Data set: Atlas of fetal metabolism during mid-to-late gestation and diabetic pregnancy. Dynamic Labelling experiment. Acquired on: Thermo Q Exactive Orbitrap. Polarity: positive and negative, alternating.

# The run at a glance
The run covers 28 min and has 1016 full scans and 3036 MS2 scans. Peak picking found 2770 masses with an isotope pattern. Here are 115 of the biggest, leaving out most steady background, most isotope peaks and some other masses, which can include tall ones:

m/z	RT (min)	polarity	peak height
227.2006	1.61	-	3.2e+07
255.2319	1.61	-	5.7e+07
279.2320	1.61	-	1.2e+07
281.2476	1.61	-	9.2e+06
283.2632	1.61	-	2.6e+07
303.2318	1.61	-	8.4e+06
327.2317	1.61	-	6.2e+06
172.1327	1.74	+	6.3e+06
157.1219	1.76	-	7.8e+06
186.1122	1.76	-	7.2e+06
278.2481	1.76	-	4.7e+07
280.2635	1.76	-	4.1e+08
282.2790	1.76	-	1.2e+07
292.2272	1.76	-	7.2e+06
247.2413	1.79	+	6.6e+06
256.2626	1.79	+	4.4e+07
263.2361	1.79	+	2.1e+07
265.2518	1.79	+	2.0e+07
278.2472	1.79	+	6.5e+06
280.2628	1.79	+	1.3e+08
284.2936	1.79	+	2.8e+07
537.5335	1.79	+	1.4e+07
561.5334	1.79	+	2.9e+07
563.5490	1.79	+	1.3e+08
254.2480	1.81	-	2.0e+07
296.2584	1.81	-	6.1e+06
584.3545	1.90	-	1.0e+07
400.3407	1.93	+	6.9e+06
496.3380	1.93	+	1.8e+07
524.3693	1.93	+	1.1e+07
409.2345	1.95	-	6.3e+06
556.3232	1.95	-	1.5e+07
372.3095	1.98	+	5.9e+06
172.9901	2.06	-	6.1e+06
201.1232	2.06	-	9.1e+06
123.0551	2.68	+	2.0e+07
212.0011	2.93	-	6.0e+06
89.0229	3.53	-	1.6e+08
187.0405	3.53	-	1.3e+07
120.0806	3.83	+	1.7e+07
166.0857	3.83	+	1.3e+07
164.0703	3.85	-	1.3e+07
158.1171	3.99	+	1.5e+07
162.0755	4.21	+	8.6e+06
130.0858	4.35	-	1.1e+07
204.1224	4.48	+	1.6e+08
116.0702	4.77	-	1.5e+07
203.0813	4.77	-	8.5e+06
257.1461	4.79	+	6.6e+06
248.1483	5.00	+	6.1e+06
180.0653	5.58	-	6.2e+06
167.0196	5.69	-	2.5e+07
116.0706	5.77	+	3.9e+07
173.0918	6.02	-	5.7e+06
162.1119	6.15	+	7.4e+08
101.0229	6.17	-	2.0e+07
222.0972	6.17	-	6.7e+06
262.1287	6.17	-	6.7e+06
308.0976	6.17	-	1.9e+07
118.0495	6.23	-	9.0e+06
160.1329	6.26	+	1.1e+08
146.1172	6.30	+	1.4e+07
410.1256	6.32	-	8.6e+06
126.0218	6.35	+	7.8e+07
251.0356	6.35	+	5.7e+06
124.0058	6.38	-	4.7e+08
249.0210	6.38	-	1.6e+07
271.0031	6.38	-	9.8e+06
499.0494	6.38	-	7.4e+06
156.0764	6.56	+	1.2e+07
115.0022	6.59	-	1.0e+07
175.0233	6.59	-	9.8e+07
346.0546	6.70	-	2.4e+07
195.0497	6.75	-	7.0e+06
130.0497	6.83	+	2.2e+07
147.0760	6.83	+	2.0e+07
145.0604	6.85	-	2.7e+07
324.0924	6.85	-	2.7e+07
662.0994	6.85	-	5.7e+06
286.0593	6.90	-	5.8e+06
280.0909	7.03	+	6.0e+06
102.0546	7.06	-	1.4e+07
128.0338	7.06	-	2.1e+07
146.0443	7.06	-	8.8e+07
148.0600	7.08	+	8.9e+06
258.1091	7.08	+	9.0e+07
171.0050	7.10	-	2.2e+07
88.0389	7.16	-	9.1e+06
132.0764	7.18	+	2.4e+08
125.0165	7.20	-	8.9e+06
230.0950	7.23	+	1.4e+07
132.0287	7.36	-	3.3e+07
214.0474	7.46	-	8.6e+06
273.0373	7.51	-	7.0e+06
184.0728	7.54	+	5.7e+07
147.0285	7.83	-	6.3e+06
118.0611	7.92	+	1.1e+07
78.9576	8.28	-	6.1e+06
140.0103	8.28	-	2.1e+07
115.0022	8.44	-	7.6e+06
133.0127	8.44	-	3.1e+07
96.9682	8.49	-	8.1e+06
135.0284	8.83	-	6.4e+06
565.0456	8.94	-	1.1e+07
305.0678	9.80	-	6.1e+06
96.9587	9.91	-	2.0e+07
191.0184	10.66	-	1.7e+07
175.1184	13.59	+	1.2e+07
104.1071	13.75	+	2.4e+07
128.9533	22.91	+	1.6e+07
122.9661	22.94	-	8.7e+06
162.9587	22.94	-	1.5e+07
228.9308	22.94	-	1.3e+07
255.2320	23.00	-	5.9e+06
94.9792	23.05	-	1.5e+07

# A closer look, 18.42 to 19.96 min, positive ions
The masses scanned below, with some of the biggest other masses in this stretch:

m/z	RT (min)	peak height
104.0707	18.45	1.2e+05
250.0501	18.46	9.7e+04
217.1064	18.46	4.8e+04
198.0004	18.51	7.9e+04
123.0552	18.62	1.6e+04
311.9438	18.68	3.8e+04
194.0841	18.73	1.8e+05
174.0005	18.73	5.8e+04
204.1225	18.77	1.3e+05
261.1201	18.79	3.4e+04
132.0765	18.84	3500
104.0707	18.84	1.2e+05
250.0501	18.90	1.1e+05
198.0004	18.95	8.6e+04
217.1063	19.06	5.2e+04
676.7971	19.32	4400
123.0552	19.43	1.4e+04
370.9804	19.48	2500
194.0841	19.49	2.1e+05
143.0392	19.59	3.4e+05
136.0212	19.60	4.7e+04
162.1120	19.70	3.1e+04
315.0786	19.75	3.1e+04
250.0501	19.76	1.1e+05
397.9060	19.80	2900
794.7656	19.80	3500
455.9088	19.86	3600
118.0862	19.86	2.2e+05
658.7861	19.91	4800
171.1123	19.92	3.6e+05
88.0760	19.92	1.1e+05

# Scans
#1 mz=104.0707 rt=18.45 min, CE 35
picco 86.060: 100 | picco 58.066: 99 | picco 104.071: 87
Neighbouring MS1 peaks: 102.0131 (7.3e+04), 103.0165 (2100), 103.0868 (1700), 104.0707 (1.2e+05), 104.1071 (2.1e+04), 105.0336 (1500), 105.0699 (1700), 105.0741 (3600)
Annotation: Tentatively 3-aminoisobutanoic acid, CC(CN)C(=O)O or a related isomer (C4H9NO2, [M+H]+). Estimated probability 0.58.
Peak assignments:
- 104.071 C4H10NO2+ precursor
- 86.060 C4H8NO+ loss of H2O
- 58.066 C3H8N+ loss of CH2O2
Candidates for C4H9NO2 [M+H]+, with the chance of each:
- 3-aminoisobutanoic acid, CC(CN)C(=O)O: 0.49
- not listed: 0.51

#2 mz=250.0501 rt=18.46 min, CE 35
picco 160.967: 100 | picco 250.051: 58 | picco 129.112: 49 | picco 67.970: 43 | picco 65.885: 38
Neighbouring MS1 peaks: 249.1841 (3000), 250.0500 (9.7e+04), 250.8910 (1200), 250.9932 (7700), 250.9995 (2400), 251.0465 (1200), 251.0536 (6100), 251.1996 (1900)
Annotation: Ion formula C7H17KNO4S+; adduct and structure open. This ion alone may not settle the call.

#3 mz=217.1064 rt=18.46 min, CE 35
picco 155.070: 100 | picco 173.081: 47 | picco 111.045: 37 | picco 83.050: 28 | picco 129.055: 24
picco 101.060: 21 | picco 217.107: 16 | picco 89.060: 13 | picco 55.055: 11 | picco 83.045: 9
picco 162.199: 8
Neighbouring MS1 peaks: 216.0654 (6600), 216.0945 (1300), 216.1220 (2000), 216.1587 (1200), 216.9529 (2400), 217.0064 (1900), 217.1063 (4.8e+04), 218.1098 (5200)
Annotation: Tentatively Lactone G (AA-DEG), O=C1CCCCC(=O)OCCOCCO1 or a related isomer (C10H16O5, [M+H]+). Estimated probability 0.60.
Peak assignments:
- 217.107 C10H17O5+ precursor
- 173.081 C8H13O4+ loss of C2H4O
- 155.070 C8H11O3+ loss of C2H6O2
- 129.055 C6H9O3+ loss of C4H8O2
- 111.045 C6H7O2+ loss of C4H10O3
- 101.060 C5H9O2+ loss of C5H8O3
- 89.060 C4H9O2+ loss of C6H8O3
- 83.050 C5H7O+ loss of C5H10O4
- 55.055 C4H7+ loss of C6H10O5
Candidates for C10H16O5 [M+H]+, with the chance of each:
- Lactone G (AA-DEG), O=C1CCCCC(=O)OCCOCCO1: 0.30
- not listed: 0.70

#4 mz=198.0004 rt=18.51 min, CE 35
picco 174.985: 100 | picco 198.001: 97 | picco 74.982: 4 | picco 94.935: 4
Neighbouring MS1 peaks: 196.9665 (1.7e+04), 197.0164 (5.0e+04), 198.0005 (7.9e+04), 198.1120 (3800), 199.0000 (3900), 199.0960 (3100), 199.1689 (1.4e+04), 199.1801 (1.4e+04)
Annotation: Reads as inorganic or metal-containing ion. This scan alone may not settle the call. Estimated probability 0.78.

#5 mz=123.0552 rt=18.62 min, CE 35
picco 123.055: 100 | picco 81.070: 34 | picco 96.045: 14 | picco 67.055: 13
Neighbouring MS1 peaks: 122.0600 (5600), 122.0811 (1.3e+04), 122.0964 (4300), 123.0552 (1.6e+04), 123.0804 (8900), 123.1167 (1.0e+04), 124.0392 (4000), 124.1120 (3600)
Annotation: Ion formula C6H7N2O+; adduct and structure open. This scan alone may not settle the call. The spectrum may be mixed.

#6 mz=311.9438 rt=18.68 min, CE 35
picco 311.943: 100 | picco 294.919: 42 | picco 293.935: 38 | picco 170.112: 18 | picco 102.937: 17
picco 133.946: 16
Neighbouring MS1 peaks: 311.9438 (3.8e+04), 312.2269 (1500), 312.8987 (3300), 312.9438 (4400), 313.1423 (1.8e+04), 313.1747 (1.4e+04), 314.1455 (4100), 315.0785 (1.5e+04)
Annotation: Reads as inorganic or metal-containing ion. Estimated probability 0.65.

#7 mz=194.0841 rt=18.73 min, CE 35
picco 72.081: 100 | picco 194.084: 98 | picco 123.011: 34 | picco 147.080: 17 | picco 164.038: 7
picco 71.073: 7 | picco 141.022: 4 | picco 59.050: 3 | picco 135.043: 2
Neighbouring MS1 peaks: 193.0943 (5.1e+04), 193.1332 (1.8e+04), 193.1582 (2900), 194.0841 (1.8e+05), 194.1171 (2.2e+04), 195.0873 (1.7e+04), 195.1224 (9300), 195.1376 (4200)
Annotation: Tentative composition C7H16NO3S+. Estimated probability 0.77.
Peak assignments:
- 194.084 C7H16NO3S+ precursor
- 164.038 C5H10NO3S+ loss of C2H6
- 123.011 C3H7O3S+ loss of C4H9N
- 72.081 C4H10N+ loss of C3H6O3S

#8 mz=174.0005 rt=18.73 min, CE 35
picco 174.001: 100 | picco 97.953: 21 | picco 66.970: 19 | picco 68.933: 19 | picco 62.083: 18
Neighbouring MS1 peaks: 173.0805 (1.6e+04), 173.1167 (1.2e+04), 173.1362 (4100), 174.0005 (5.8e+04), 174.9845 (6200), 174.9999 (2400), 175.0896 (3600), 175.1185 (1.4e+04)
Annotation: Reads as inorganic or metal-containing ion. Estimated probability 0.65.

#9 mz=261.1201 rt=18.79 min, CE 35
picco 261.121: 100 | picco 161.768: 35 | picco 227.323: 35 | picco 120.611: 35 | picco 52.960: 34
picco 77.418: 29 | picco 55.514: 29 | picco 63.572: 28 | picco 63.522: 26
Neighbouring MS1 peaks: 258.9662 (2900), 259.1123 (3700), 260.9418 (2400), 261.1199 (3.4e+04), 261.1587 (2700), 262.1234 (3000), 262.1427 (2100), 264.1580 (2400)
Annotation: Ion formula C12H18N2NaO3+; adduct and structure open. This ion alone may not settle the call. Much of the strong signal is not assigned to this ion.

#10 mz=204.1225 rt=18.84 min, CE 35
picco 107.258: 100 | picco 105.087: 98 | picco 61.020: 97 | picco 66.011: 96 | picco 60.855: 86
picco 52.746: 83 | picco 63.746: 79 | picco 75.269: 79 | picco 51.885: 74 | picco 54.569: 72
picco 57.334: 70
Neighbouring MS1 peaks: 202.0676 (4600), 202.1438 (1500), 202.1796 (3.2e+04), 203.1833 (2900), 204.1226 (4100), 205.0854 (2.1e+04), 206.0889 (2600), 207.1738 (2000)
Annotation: Tentative composition C9H18NO4+. Much of the strong signal is not assigned to this ion.

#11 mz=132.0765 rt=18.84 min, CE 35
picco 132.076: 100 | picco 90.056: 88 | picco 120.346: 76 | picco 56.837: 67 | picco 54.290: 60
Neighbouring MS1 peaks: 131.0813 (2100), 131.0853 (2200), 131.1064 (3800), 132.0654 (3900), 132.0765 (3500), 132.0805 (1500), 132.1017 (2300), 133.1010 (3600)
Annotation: Ion formula C4H10N3O2+; adduct and structure open. This scan alone may not settle the call. Much of the strong signal is not assigned to this ion. The spectrum may be mixed.

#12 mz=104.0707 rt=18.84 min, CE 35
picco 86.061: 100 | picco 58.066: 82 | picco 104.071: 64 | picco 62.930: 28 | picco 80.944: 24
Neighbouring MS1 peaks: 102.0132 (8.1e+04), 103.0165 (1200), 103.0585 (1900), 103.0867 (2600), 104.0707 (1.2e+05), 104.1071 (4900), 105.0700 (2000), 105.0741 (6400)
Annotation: Tentative composition C4H10NO2+. Estimated probability 0.84.
Peak assignments:
- 104.071 C4H10NO2+ precursor
- 86.061 C4H8NO+ loss of H2O
- 58.066 C3H8N+ loss of CH2O2

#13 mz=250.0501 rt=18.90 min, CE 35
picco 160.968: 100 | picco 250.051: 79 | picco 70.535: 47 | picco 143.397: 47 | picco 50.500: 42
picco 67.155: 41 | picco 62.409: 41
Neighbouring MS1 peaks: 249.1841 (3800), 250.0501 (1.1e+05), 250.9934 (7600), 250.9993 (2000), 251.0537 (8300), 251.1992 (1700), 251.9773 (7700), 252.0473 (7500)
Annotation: Ion formula C7H17KNO4S+; adduct and structure open. This ion alone may not settle the call. Much of the strong signal is not assigned to this ion.

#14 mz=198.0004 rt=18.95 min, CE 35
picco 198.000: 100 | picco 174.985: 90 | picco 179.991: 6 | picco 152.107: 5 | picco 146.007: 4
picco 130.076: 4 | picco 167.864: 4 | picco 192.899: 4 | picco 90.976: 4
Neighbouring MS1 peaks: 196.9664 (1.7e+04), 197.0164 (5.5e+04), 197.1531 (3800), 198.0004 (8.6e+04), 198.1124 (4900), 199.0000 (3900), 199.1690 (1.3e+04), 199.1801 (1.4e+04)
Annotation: Reads as inorganic or metal-containing ion. This scan alone may not settle the call. Estimated probability 0.78.

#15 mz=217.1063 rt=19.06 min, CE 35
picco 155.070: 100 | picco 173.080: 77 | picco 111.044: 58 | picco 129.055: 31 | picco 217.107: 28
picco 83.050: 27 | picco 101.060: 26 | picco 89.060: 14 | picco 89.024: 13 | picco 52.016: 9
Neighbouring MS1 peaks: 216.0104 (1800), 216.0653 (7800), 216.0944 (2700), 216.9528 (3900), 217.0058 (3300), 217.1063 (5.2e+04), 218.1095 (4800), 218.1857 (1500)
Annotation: Tentatively Lactone G (AA-DEG), O=C1CCCCC(=O)OCCOCCO1 or a related isomer (C10H16O5, [M+H]+). Estimated probability 0.61.
Peak assignments:
- 217.107 C10H17O5+ precursor
- 173.080 C8H13O4+ loss of C2H4O
- 155.070 C8H11O3+ loss of C2H6O2
- 129.055 C6H9O3+ loss of C4H8O2
- 111.044 C6H7O2+ loss of C4H10O3
- 101.060 C5H9O2+ loss of C5H8O3
- 89.060 C4H9O2+ loss of C6H8O3
- 89.024 C3H5O3+ loss of C7H12O2
- 83.050 C5H7O+ loss of C5H10O4
Candidates for C10H16O5 [M+H]+, with the chance of each:
- Lactone G (AA-DEG), O=C1CCCCC(=O)OCCOCCO1: 0.31
- not listed: 0.69

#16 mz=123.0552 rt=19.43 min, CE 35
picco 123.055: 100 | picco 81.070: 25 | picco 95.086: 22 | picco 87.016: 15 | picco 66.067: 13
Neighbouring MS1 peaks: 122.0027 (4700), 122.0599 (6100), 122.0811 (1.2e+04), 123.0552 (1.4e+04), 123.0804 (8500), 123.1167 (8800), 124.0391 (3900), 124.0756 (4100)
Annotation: Tentative composition C6H7N2O+. The spectrum may be mixed.

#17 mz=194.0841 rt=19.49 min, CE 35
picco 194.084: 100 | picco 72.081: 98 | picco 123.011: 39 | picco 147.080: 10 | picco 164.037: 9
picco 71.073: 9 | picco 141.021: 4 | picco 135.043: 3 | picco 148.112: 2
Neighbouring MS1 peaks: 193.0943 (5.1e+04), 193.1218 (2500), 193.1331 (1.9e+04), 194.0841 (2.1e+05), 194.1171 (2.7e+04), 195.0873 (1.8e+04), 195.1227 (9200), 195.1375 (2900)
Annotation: Tentative composition C7H16NO3S+. Estimated probability 0.77.
Peak assignments:
- 194.084 C7H16NO3S+ precursor
- 164.037 C5H10NO3S+ loss of C2H6
- 123.011 C3H7O3S+ loss of C4H9N
- 72.081 C4H10N+ loss of C3H6O3S

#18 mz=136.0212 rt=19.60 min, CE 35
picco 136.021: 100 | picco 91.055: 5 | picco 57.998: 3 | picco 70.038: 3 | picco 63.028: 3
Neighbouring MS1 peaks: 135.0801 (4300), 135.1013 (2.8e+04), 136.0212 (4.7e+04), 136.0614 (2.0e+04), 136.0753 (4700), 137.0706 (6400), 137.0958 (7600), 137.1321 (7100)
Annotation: Tentative composition C7H6NS+.

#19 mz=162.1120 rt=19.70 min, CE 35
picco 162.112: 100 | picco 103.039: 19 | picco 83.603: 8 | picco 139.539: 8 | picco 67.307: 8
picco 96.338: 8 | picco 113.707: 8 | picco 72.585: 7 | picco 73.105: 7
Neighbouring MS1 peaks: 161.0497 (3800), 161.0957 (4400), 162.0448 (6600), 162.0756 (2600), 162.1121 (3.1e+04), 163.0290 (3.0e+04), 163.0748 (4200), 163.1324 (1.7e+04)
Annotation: Ion formula C7H16NO3+; adduct and structure open. This scan alone may not settle the call.

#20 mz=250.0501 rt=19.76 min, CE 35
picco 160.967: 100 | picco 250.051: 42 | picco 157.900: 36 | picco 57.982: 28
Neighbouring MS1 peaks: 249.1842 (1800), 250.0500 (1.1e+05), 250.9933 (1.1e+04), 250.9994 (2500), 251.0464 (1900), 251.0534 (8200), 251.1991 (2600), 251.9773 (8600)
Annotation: Ion formula C7H17KNO4S+; adduct and structure open. This ion alone may not settle the call. Estimated probability 0.97.
Peak assignments:
- 250.051 C7H17KNO4S+ precursor
- 160.967 C3H6KO3S+ loss of C4H11NO

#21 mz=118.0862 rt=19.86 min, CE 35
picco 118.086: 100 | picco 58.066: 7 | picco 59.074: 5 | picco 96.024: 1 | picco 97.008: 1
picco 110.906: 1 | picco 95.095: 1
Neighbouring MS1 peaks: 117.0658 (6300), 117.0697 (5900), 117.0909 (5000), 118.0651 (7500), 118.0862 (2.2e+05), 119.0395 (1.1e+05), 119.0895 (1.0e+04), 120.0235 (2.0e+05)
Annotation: Ion formula C5H12NO2+; adduct and structure open. Estimated probability 1.00.
Peak assignments:
- 118.086 C5H12NO2+ precursor
- 58.066 C3H8N+ loss of C2H4O2

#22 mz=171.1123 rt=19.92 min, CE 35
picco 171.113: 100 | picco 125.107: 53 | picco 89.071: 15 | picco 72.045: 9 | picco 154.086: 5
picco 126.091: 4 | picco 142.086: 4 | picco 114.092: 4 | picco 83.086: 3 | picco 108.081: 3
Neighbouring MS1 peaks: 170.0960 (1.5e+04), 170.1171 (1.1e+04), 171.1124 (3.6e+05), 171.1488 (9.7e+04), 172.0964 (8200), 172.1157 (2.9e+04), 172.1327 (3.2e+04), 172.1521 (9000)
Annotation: Ion formula C8H15N2O2+; adduct and structure open. Estimated probability 0.99.
Peak assignments:
- 171.113 C8H15N2O2+ precursor
- 154.086 C8H12NO2+ loss of NH3
- 142.086 C7H12NO2+ loss of CH3N
- 126.091 C7H12NO+ loss of CH3NO
- 125.107 C7H13N2+ loss of CH2O2
- 114.092 C6H12NO+ loss of C2H3NO
- 108.081 C7H10N+ loss of CH5NO2
- 89.071 C3H9N2O+ loss of C5H6O
- 83.086 C6H11+ loss of C2H4N2O2
- 72.045 C3H6NO+ loss of C5H9NO

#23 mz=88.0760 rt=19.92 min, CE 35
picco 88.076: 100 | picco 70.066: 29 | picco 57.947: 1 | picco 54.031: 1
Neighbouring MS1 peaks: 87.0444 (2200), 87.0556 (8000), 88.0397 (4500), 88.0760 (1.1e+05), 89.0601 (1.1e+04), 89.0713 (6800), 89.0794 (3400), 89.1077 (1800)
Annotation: C4H10NO+; most likely C4H9NO as [M+H]+. No structure assigned. This scan alone may not settle the call. Estimated probability 0.90.
Peak assignments:
- 88.076 C4H10NO+ precursor
- 70.066 C4H8N+ loss of H2O
Candidates, with the chance of each:
- 2-(1-Aziridinyl)ethanol, OCCN1CC1 as [M+H]+: 0.16
- Morpholine, C1COCCN1 as [M+H]+: 0.06
- Diethanolamine, OCCNCCO as [M+H-H2O]+: 0.05
- pyrrolidin-3-ol, OC1CCNC1 as [M+H]+: 0.03
- not listed: 0.70

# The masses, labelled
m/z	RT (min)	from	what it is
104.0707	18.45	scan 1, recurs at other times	tentatively 3-aminoisobutanoic acid or an isomer, C4H9NO2 [M+H]+ (perhaps background, or a peak's tail)
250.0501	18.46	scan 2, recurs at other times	probably C7H17KNO4S+ (perhaps background, or a peak's tail)
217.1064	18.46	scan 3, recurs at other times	tentatively Lactone G (AA-DEG) or an isomer, C10H16O5 [M+H]+, usually a lab contaminant (perhaps background, or a peak's tail)
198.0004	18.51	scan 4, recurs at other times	probably an inorganic or metal-containing ion (perhaps background, or a peak's tail)
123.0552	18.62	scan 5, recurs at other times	probably C6H7N2O+ (the spectrum may be mixed) (perhaps background, or a peak's tail)
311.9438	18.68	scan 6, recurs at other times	probably an inorganic or metal-containing ion (perhaps background, or a peak's tail)
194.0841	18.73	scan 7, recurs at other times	tentatively C7H16NO3S+ (perhaps background, or a peak's tail)
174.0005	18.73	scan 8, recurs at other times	probably an inorganic or metal-containing ion (perhaps background, or a peak's tail)
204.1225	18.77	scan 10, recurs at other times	tentatively C9H18NO4+ (the spectrum may be mixed) (perhaps background, or a peak's tail)
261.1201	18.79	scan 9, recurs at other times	probably C12H18N2NaO3+ (the spectrum may be mixed) (perhaps background, or a peak's tail)
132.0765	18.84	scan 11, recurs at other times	probably C4H10N3O2+ (the spectrum may be mixed) (perhaps background, or a peak's tail)
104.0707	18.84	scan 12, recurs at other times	tentatively C4H10NO2+ (perhaps background, or a peak's tail)
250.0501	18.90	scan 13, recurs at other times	probably C7H17KNO4S+ (the spectrum may be mixed) (perhaps background, or a peak's tail)
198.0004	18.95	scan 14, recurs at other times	probably an inorganic or metal-containing ion (perhaps background, or a peak's tail)
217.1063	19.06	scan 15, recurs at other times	tentatively Lactone G (AA-DEG) or an isomer, C10H16O5 [M+H]+, usually a lab contaminant (perhaps background, or a peak's tail)
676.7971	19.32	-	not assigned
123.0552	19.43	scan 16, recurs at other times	tentatively C6H7N2O+ (the spectrum may be mixed) (perhaps background, or a peak's tail)
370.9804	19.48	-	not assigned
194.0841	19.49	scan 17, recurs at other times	tentatively C7H16NO3S+ (perhaps background, or a peak's tail)
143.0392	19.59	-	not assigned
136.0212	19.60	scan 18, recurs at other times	tentatively C7H6NS+ (perhaps background, or a peak's tail)
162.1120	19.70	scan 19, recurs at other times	probably C7H16NO3+ (perhaps background, or a peak's tail)
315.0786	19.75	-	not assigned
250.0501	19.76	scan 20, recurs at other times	probably C7H17KNO4S+ (perhaps background, or a peak's tail)
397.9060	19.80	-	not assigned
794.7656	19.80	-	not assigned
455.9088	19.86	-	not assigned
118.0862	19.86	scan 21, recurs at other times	C5H12NO2+ (perhaps background, or a peak's tail)
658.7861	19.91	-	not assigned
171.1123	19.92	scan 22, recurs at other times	C8H15N2O2+ (perhaps background, or a peak's tail)
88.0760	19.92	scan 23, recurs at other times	probably C4H9NO [M+H]+ (perhaps background, or a peak's tail)